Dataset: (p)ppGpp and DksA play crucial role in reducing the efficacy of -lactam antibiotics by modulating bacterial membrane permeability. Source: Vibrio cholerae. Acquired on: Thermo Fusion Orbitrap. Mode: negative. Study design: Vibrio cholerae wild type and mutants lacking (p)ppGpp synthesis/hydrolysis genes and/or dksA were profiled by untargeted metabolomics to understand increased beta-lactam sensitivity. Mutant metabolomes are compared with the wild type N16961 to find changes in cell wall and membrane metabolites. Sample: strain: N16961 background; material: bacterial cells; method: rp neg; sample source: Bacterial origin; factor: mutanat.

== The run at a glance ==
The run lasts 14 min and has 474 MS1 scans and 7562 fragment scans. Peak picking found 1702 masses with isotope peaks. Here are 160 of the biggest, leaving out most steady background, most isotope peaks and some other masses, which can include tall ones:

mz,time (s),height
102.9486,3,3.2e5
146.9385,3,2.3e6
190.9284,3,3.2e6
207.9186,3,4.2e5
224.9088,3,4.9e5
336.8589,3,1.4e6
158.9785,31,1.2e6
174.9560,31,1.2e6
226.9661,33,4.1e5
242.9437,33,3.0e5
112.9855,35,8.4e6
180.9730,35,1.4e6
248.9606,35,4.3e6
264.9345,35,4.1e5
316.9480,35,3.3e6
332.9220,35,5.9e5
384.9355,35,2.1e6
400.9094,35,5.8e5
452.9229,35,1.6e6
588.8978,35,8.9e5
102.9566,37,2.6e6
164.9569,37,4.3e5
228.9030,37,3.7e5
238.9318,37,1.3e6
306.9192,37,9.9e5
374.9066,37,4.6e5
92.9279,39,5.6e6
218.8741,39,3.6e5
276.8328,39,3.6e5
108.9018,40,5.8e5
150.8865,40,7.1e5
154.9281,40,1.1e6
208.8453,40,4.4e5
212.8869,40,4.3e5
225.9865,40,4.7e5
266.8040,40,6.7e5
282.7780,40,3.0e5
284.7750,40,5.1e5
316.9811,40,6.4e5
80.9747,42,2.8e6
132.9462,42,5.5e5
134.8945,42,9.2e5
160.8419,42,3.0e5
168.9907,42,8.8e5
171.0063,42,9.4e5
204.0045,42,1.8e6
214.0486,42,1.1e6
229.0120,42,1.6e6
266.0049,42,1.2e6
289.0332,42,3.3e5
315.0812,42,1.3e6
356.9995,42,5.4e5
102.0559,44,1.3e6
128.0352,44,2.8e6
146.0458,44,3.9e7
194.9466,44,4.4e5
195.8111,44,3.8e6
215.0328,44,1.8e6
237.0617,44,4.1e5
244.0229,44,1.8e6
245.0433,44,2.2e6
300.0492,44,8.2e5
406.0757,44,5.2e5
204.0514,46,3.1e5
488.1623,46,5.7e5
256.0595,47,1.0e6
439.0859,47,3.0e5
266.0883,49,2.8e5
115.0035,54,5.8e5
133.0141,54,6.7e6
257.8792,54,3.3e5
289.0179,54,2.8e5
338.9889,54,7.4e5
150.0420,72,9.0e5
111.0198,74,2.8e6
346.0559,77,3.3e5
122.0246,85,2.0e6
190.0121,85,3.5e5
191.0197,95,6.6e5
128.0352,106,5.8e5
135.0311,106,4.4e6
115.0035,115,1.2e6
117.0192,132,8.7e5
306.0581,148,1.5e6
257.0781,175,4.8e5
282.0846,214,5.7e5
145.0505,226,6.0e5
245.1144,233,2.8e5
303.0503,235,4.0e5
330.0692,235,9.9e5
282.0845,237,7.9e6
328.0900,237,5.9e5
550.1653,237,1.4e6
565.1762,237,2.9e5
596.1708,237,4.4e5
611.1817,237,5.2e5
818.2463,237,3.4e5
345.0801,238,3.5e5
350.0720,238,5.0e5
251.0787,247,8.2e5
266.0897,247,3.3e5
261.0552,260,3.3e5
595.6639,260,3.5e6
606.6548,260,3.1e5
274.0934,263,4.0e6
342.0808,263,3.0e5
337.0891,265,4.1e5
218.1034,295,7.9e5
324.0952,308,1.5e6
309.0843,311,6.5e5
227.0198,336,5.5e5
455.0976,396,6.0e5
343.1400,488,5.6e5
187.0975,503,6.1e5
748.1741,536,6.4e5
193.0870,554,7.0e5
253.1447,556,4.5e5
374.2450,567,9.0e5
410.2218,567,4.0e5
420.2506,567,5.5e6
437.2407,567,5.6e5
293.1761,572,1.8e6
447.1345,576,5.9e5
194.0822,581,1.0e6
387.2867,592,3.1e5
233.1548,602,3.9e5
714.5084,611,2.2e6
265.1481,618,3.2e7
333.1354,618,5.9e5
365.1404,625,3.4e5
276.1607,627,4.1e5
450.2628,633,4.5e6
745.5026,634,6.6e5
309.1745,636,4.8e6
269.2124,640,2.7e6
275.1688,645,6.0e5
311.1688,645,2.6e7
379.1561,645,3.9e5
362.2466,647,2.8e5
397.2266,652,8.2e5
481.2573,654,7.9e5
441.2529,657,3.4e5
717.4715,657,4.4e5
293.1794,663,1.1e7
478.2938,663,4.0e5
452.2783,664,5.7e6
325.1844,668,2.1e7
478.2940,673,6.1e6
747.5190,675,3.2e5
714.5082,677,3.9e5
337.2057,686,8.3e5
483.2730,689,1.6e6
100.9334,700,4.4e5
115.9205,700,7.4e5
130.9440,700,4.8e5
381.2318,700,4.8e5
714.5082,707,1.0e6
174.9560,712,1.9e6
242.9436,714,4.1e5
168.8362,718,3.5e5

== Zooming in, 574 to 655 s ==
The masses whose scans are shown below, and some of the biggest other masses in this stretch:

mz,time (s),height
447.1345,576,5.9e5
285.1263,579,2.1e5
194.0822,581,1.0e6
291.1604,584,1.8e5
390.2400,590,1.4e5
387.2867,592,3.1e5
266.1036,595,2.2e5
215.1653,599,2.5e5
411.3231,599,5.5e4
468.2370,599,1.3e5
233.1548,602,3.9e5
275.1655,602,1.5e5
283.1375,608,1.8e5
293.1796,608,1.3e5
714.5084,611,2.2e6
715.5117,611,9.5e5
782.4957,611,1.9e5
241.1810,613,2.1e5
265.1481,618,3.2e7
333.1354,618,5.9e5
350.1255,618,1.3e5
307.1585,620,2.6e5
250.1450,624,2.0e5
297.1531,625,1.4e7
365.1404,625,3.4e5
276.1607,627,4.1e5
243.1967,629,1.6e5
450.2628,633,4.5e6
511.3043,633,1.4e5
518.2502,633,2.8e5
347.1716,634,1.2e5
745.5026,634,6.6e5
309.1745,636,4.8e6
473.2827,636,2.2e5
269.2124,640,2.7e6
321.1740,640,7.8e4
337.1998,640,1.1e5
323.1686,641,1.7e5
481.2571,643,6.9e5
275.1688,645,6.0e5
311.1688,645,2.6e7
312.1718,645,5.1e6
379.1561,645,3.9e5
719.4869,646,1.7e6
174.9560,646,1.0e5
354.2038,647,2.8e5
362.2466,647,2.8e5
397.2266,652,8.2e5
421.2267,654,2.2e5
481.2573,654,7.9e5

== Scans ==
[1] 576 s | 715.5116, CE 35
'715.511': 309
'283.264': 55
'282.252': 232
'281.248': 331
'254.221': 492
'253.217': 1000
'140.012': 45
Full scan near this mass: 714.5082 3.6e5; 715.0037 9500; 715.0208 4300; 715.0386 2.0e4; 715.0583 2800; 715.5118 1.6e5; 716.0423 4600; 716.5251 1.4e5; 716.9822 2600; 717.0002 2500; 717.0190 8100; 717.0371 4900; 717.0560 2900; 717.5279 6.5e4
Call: Lipid PE 34:2 (C39H74NO8P, [M-H]-); chains and positions are not fixed. What was isolated is the M+1 isotope of that ion. Confidence 0.91.

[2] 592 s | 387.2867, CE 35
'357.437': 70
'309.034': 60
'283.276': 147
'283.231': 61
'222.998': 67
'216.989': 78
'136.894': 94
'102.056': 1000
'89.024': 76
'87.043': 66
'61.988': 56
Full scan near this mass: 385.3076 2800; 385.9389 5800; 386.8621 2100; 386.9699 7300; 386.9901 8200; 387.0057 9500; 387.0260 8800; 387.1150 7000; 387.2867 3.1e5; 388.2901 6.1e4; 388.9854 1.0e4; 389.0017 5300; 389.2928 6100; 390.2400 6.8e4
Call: The ion is C20H39N2O5-. Confidence 0.90.
Possible structures for C19H38N2O3 [M+HCOO]- (probability): 0.17 Lauramidopropyl betaine, CCCCCCCCCCCC(=O)NCCC[N+](C)(C)CC(=O)[O-]; 0.83 not listed
Annotated peaks: m/z 89.024 C3H5O3-; m/z 102.056 C4H8NO2-; m/z 283.276 C17H35N2O- (C3H4O4 lost)

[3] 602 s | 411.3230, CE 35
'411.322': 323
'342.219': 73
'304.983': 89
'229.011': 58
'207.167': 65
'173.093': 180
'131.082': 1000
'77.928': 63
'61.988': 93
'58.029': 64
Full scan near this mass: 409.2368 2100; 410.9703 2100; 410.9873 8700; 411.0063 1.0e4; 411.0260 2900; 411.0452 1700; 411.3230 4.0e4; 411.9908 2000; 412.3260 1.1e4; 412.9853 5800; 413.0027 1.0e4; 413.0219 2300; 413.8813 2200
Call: C23H43N2O4-; most likely C23H44N2O4 as [M-H]-. No structure assigned. Confidence 0.96. Likely class: Carboxylic acids and derivatives.
Annotated peaks: m/z 58.029 C2H4NO-; m/z 131.082 C5H11N2O2-; m/z 173.093 C7H13N2O3-; m/z 411.322 C23H43N2O4- (precursor)

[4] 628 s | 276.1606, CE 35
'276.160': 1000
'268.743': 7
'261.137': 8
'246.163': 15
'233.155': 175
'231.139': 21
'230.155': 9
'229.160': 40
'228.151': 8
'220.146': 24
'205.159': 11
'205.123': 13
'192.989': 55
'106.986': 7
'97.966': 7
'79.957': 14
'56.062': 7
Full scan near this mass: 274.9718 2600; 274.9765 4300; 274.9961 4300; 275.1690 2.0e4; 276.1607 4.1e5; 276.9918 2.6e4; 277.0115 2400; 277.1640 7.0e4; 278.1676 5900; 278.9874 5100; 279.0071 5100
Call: The ion is C16H22NO3-. Confidence 1.00. Likely class: Benzene and substituted derivatives.
Annotated peaks: m/z 205.123 C13H17O2- (C3H5NO lost); m/z 205.159 C14H21O- (C2HNO2 lost); m/z 220.146 C14H20O2-•; m/z 230.155 C15H20NO- (CH2O2 lost); m/z 231.139 C15H19O2- (CH3NO lost); m/z 233.155 C15H21O2- (HNCO lost); m/z 276.160 C16H22NO3- (precursor)

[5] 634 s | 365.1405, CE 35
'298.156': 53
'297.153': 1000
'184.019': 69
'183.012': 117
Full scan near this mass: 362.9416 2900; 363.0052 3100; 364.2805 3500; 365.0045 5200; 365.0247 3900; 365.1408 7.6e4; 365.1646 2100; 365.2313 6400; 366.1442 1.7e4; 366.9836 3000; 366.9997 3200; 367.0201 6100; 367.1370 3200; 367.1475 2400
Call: C17H26NaO5S-; most likely C16H26O3S as [M-H+HCOONa]-. No structure assigned. Confidence 0.93. Likely class: Benzene and substituted derivatives. Another ion of the same compound would help confirm this.
Annotated peaks: m/z 183.012 C8H7O3S- (C9H19NaO2 lost); m/z 297.153 C16H25O3S- (CHNaO2 lost)

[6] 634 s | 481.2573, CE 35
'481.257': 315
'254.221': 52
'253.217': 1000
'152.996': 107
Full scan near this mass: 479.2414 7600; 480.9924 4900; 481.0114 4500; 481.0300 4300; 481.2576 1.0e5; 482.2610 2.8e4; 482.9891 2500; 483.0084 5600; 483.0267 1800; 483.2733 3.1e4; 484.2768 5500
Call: Lipid: LPG 16:1 (C22H43O9P, [M-H]-). Double-bond position and branching are not determined.
Annotated peaks: m/z 152.996 C3H6O5P-; m/z 253.217 C16H29O2-; m/z 481.257 C22H42O9P- (precursor)

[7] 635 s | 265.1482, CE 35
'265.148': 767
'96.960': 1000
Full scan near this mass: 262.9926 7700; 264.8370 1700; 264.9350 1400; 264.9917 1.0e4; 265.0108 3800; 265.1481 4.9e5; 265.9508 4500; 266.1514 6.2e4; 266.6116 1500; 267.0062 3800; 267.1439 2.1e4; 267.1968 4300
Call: Dodecyl sulfate, CCCCCCCCCCCCOS(=O)(=O)O or a close isomer (C12H26O4S, [M-H]-). Confidence 0.91. Likely class: Organic sulfuric acids and derivatives.
Annotated peaks: m/z 96.960 HO4S- (C12H24 lost); m/z 265.148 C12H25O4S- (precursor)

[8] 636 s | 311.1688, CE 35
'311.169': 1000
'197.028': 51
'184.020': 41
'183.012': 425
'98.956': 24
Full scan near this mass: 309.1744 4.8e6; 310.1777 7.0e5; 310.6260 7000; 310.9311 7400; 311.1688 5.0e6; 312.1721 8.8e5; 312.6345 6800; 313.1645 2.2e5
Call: The ion is C17H27O3S-. Confidence 1.00. Likely class: Benzene and substituted derivatives.
Annotated peaks: m/z 183.012 C8H7O3S- (C9H20 lost); m/z 197.028 C9H9O3S- (C8H18 lost); m/z 311.169 C17H27O3S- (precursor)

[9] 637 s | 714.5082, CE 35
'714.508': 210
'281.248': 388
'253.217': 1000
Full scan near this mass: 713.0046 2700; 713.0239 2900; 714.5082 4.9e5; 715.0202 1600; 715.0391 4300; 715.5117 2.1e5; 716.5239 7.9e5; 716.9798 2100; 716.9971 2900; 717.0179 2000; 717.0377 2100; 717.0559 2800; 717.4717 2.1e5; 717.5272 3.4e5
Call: [M-H]- of PE 16:1_18:1, C39H74NO8P (rule-based lipid annotation). Chain lengths come from the fragments; sn-positions and double-bond positions are open.
Annotated peaks: m/z 253.217 C16H29O2-; m/z 281.248 C18H33O2-; m/z 714.508 C39H73NO8P- (precursor)

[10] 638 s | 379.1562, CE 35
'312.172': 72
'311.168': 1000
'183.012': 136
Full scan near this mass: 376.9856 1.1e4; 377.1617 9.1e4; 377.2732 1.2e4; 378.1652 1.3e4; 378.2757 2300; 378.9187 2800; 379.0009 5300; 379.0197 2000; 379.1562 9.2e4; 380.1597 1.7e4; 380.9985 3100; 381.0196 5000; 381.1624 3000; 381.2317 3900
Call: C18H28NaO5S-; most likely C17H28O3S as [M-H+HCOONa]-. No structure assigned. Confidence 0.93. Likely class: Benzene and substituted derivatives. Another ion of the same compound would help confirm this.
Annotated peaks: m/z 183.012 C8H7O3S- (C10H21NaO2 lost); m/z 311.168 C17H27O3S- (CHNaO2 lost)

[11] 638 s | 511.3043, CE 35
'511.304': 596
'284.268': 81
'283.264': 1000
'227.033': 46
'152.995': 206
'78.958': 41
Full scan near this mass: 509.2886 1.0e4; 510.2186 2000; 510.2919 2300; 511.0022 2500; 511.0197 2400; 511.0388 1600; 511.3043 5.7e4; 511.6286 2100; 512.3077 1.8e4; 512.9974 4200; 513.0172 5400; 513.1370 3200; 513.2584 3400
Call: LPG 18:0, C24H49O9P, [M-H]-; lysophosphatidylglycerol by its class-specific fragments.
Annotated peaks: m/z 78.958 O3P-; m/z 152.995 C3H6O5P-; m/z 227.033 C6H12O7P-; m/z 283.264 C18H35O2-; m/z 511.304 C24H48O9P- (precursor)

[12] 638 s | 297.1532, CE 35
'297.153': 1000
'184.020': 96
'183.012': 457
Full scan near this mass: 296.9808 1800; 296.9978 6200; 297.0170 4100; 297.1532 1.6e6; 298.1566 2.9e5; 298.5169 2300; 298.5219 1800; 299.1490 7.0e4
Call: Comes out with scan 5, and the two masses fit one molecule, C16H26O3S, as [M-H+HCOONa]- there and [M-H]- here. The ion is then C16H25O3S-.
Possible structures for C16H26O3S [M-H]- (probability): 0.19 4-decan-3-ylbenzenesulfonic acid, CCCCCCCC(CC)c1ccc(S(=O)(=O)O)cc1; 0.07 4-decan-2-ylbenzenesulfonic acid, CCCCCCCCC(C)c1ccc(S(=O)(=O)O)cc1; 0.05 4-decylbenzenesulfonic acid, CCCCCCCCCCc1ccc(S(=O)(=O)O)cc1; 0.04 4-decan-5-ylbenzenesulfonic acid, CCCCCC(CCCC)c1ccc(S(=O)(=O)O)cc1; 0.04 C10-LAS, CCCCCCC(CCC)c1ccc(S(=O)(=O)O)cc1; 0.61 not listed
Annotated peaks: m/z 183.012 C8H7O3S- (C8H18 lost); m/z 184.020 C8H8O3S-•; m/z 297.153 C16H25O3S- (precursor)

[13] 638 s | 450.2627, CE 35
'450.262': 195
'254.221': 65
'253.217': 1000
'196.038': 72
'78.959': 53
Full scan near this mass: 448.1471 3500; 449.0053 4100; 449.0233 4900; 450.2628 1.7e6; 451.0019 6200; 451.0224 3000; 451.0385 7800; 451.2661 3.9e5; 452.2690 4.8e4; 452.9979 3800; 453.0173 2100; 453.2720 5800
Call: Lipid: LPE 16:1 (C21H42NO7P, [M-H]-). The chain is known only by its carbons and double bonds.
Annotated peaks: m/z 78.959 O3P-; m/z 196.038 C5H11NO5P-; m/z 253.217 C16H29O2- (C5H12NO5P lost); m/z 450.262 C21H41NO7P- (precursor)

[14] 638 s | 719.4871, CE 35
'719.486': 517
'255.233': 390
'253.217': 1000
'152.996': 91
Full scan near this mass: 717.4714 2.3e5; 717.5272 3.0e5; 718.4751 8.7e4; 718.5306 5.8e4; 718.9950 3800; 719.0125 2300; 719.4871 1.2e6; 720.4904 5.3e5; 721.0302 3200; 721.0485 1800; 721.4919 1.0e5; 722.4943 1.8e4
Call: phosphatidylglycerol (or its isomer BMP); PG 16:0_16:1; C38H73O10P; [M-H]-.
Annotated peaks: m/z 152.996 C3H6O5P-; m/z 253.217 C16H29O2-; m/z 255.233 C16H31O2-; m/z 719.486 C38H72O10P- (precursor)

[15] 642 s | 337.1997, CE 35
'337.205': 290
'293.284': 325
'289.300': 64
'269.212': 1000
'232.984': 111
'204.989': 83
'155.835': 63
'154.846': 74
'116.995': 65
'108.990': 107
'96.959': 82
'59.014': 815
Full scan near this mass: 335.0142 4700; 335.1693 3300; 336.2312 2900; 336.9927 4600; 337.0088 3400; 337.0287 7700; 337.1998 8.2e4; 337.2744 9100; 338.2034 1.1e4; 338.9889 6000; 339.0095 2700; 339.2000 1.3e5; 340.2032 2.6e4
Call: The ion is C17H30NaO5-. Another ion of the same compound would help confirm this. Confidence 0.93.
Annotated peaks: m/z 59.014 C2H3O2-; m/z 108.990 C3H2NaO3-; m/z 269.212 C16H29O3- (CHNaO2 lost)

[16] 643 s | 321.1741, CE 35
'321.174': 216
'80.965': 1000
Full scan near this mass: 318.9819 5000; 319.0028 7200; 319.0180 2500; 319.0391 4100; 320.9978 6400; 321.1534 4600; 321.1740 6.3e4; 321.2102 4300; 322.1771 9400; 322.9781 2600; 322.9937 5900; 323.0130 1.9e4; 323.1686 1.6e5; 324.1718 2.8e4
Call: The ion is C15H29O5S-. Confidence 1.00. Likely class: Fatty Acyls.
Annotated peaks: m/z 80.965 HO3S-; m/z 321.174 C15H29O5S- (precursor)

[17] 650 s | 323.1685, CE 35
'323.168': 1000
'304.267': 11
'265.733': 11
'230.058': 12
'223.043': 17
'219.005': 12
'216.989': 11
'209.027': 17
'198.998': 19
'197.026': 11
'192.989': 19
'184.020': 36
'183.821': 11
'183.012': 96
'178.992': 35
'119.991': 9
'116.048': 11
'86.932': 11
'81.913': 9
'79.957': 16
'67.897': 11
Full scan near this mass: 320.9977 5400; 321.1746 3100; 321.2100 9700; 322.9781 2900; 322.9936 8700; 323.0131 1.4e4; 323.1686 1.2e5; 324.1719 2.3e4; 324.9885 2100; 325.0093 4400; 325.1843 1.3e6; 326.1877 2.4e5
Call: C18H27O3S-; most likely C18H28O3S as [M-H]-. No structure assigned. Confidence 0.85.
Annotated peaks: m/z 183.012 C8H7O3S- (C10H20 lost); m/z 184.020 C8H8O3S-•; m/z 209.027 C10H9O3S- (C8H18 lost); m/z 223.043 C11H11O3S- (C7H16 lost); m/z 323.168 C18H27O3S- (precursor)

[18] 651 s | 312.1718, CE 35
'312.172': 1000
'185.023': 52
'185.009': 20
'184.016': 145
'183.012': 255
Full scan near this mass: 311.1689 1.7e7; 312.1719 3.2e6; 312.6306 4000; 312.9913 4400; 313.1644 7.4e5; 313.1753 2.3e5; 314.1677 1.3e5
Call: C17H27O3S-; most likely C17H28O3S as [M-H]-. No structure assigned. Confidence 0.93. Likely class: Benzene and substituted derivatives. What was isolated is the M+1 isotope of that ion.

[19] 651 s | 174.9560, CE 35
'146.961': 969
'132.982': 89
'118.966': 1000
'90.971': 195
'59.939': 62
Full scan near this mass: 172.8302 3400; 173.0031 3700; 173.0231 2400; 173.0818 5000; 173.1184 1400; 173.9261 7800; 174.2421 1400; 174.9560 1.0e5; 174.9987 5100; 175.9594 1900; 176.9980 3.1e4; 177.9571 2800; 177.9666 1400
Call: Reads as calcium adduct ion (CaC3H3O6-). Confidence 0.89.

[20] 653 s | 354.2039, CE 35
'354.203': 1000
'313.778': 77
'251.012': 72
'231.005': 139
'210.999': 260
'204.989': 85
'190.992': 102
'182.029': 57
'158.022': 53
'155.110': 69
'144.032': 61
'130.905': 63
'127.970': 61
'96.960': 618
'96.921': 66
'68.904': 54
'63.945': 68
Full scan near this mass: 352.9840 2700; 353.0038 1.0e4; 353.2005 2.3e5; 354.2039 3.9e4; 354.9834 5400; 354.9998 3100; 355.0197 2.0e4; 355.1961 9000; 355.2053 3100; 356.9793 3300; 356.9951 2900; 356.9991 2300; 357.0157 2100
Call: The ion is C16H33O6S-. What was isolated is the M+1 isotope of that ion.

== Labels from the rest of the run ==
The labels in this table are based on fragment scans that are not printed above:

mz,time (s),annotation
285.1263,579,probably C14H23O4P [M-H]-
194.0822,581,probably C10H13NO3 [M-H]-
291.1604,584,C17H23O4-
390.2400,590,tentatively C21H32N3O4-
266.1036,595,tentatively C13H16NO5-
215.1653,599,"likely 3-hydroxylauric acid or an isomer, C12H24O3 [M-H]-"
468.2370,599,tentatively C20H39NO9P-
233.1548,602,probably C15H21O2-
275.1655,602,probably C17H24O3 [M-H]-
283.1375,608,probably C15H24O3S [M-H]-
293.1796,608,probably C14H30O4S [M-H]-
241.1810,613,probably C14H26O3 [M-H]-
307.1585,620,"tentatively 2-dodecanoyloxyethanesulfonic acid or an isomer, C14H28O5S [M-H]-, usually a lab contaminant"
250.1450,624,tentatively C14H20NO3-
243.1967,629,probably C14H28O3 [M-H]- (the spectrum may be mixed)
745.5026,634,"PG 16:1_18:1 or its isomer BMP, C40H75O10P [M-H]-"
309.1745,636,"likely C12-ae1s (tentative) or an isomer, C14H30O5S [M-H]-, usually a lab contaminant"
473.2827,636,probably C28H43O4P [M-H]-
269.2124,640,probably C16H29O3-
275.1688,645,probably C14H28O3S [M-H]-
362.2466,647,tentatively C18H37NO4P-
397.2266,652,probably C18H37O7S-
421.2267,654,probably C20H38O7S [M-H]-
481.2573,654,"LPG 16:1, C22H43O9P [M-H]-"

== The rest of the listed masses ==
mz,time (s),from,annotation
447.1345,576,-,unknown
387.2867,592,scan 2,C20H39N2O5-
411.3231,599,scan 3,probably C23H44N2O4 [M-H]-
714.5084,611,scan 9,"PE 16:1_18:1, C39H74NO8P [M-H]-"
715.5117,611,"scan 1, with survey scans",probably an isotope peak of 714.5084
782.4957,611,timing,probably [M-H+HCOONa]- of the molecule that gives 714.5084 (PE 16:1_18:1)
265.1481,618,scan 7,"Dodecyl sulfate or an isomer, C12H26O4S [M-H]-, usually a lab contaminant"
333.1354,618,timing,"probably [M-H+HCOONa]- of the molecule that gives 265.1481 (Dodecyl sulfate or an isomer), usually a lab contaminant"
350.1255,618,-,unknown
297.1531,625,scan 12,probably C16H26O3S [M-H]-
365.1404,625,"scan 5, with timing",probably [M-H+HCOONa]- of the molecule that gives 297.1531 (C16H26O3S)
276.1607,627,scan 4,C16H22NO3-
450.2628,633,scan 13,"LPE 16:1, C21H42NO7P [M-H]-"
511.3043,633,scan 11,"LPG 18:0, C24H49O9P [M-H]-"
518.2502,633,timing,probably [M-H+HCOONa]- of the molecule that gives 450.2628 (LPE 16:1)
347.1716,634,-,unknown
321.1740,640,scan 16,C15H29O5S-
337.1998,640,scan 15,probably C17H30NaO5-
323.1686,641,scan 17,probably C18H28O3S [M-H]-
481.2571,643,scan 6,"LPG 16:1, C22H43O9P [M-H]-"
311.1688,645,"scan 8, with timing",probably [M-H]- of the molecule that gives 379.1561 (C17H28O3S)
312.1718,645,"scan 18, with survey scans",probably an isotope peak of 311.1688
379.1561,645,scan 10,probably C17H28O3S [M-H+HCOONa]-
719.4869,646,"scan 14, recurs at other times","PG 16:0_16:1 or its isomer BMP, C38H73O10P [M-H]- (perhaps background, or a peak's tail)"
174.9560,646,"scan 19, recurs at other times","probably a calcium adduct ion (perhaps background, or a peak's tail)"
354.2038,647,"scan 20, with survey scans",probably an isotope peak of 353.2003

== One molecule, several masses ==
- At 611 s, 2 masses probably come from one molecule, PE 16:1_18:1 (C39H74NO8P): 714.5084 [M-H]- and 782.4957 [M-H+HCOONa]-.
- At 618 s, 2 masses probably come from one molecule, Dodecyl sulfate or an isomer (C12H26O4S), usually a lab contaminant: 265.1481 [M-H]- and 333.1354 [M-H+HCOONa]-.
- At 625 s, 2 masses probably come from one molecule, C16H26O3S: 297.1531 [M-H]- and 365.1404 [M-H+HCOONa]-.
- At 633 s, 2 masses probably come from one molecule, LPE 16:1 (C21H42NO7P): 450.2628 [M-H]- and 518.2502 [M-H+HCOONa]-.
- At 645 s, 2 masses probably come from one molecule, C17H28O3S: 379.1561 [M-H+HCOONa]- and 311.1688 [M-H]-.